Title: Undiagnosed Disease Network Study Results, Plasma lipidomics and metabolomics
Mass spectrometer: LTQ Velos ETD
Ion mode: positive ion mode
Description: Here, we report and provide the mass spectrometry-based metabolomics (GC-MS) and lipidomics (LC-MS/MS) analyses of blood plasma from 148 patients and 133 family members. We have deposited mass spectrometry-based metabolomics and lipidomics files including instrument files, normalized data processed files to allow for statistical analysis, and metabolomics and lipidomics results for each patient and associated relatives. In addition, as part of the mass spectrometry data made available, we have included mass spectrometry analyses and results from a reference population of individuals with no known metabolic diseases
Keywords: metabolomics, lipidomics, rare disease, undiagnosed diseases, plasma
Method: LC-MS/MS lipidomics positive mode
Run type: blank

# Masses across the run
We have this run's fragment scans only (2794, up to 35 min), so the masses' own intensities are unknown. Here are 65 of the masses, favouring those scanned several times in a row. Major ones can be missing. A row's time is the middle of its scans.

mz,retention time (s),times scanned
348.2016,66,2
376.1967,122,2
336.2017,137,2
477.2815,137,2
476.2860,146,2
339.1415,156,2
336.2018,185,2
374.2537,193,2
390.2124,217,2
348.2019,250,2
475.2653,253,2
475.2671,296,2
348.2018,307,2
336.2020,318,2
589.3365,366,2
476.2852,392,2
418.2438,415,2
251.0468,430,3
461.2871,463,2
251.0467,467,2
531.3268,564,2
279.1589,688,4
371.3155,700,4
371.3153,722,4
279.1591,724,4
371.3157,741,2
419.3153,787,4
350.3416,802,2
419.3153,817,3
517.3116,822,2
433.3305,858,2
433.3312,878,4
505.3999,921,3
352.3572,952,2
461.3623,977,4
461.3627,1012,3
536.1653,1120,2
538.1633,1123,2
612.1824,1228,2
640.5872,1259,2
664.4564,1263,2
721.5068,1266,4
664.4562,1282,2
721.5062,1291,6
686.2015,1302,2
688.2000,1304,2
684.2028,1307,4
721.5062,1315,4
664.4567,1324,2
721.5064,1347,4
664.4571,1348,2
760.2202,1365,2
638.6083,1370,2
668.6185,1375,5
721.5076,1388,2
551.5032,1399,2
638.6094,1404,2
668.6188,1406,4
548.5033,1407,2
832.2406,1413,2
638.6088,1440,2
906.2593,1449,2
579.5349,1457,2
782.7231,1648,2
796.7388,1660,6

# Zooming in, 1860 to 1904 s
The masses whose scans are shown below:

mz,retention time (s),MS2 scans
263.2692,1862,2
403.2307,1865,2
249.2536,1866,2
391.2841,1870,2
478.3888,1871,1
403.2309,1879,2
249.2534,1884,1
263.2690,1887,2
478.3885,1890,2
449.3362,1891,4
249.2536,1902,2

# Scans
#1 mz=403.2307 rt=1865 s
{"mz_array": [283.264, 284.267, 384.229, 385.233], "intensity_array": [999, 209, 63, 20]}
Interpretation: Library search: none. Ranked ion formulas (unconfirmed): C24H35O3S+, score 0.13.

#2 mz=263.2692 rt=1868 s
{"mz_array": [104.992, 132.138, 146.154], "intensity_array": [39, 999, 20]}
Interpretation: Ion formula probably C14H35N2O2+.
Annotated peaks:
  132.138: C7H18NO+

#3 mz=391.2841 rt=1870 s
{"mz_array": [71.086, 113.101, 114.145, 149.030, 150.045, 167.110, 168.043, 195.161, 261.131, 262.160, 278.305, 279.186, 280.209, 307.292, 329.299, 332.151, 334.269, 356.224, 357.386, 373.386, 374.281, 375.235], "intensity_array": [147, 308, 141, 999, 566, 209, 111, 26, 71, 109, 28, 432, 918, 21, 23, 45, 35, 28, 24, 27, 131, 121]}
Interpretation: Ion formula probably C24H39O4+. Much of the strong signal is not assigned to this ion.

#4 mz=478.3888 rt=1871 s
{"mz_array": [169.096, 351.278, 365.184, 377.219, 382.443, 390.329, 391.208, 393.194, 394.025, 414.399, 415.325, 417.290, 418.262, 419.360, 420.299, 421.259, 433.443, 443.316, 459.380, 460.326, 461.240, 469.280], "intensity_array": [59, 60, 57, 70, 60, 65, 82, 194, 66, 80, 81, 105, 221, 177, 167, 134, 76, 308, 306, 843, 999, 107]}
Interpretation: Ion formula probably C29H52NO4+. A better scan would help confirm this. Much of the strong signal is not assigned to this ion.

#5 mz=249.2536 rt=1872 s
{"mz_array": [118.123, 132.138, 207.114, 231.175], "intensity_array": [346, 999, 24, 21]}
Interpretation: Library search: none. No formula scored well. Fragments with one fitting formula: 132.138 C7H18NO+, 118.123 C6H16NO+.

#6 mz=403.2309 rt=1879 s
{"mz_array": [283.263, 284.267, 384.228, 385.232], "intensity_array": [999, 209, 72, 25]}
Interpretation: Ion formula probably C20H35O8+. A better scan would help confirm this.

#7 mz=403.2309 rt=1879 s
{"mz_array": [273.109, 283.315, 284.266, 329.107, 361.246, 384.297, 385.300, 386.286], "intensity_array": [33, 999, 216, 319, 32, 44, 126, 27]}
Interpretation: Ion formula probably C20H35O8+. A better scan would help confirm this. Much of the strong signal is not assigned to this ion.

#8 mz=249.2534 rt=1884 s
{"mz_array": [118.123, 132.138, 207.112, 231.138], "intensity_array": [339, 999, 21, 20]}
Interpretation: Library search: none. No formula scored well. Fragments with one fitting formula: 132.138 C7H18NO+, 118.123 C6H16NO+.

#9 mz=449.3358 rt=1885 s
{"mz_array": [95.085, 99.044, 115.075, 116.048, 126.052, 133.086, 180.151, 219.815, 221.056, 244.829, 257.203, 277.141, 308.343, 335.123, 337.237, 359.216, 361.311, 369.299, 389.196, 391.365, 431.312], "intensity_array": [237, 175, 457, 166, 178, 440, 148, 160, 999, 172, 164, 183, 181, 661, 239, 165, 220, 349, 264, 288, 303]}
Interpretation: Ion formula probably C26H45N2O4+. A better scan would help confirm this.

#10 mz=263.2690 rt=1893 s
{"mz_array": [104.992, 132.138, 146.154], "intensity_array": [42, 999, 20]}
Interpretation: Ion formula probably C14H35N2O2+.
Annotated peaks:
  132.138: C7H18NO+

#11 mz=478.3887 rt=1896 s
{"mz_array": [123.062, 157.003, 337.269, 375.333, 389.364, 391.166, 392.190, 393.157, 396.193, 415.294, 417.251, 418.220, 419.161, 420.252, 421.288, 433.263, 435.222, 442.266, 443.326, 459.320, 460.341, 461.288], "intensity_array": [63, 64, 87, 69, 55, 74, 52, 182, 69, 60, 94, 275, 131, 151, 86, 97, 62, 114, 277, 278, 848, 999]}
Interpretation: Ion formula probably C29H52NO4+. A better scan would help confirm this. Much of the strong signal is not assigned to this ion.

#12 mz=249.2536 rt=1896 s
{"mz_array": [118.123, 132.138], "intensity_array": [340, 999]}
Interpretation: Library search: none. No formula scored well. Fragments with one fitting formula: 132.138 C7H18NO+, 118.123 C6H16NO+.

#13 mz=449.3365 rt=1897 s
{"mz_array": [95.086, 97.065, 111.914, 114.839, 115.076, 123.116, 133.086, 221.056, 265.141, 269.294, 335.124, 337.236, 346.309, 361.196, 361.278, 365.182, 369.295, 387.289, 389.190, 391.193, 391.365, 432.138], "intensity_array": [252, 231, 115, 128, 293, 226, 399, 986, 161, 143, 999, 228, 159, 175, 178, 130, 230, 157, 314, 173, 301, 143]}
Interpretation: Ion formula probably C26H45N2O4+. A better scan would help confirm this.

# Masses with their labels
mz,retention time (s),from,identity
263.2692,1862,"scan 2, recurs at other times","tentatively C14H35N2O2+ (perhaps background, or a peak's tail)"
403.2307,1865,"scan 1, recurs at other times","unknown (perhaps background, or a peak's tail)"
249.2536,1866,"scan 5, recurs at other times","unknown (perhaps background, or a peak's tail)"
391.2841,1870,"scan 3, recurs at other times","tentatively C24H39O4+ (the spectrum may be mixed) (perhaps background, or a peak's tail)"
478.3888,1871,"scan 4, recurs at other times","tentatively C29H52NO4+ (the spectrum may be mixed) (perhaps background, or a peak's tail)"
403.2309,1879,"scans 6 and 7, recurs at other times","tentatively C20H35O8+ (perhaps background, or a peak's tail)"
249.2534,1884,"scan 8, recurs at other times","unknown (perhaps background, or a peak's tail)"
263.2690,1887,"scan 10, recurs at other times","tentatively C14H35N2O2+ (perhaps background, or a peak's tail)"
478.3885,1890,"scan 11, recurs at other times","tentatively C29H52NO4+ (the spectrum may be mixed) (perhaps background, or a peak's tail)"
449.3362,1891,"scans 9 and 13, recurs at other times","tentatively C26H45N2O4+ (perhaps background, or a peak's tail)"
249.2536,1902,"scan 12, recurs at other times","unknown (perhaps background, or a peak's tail)"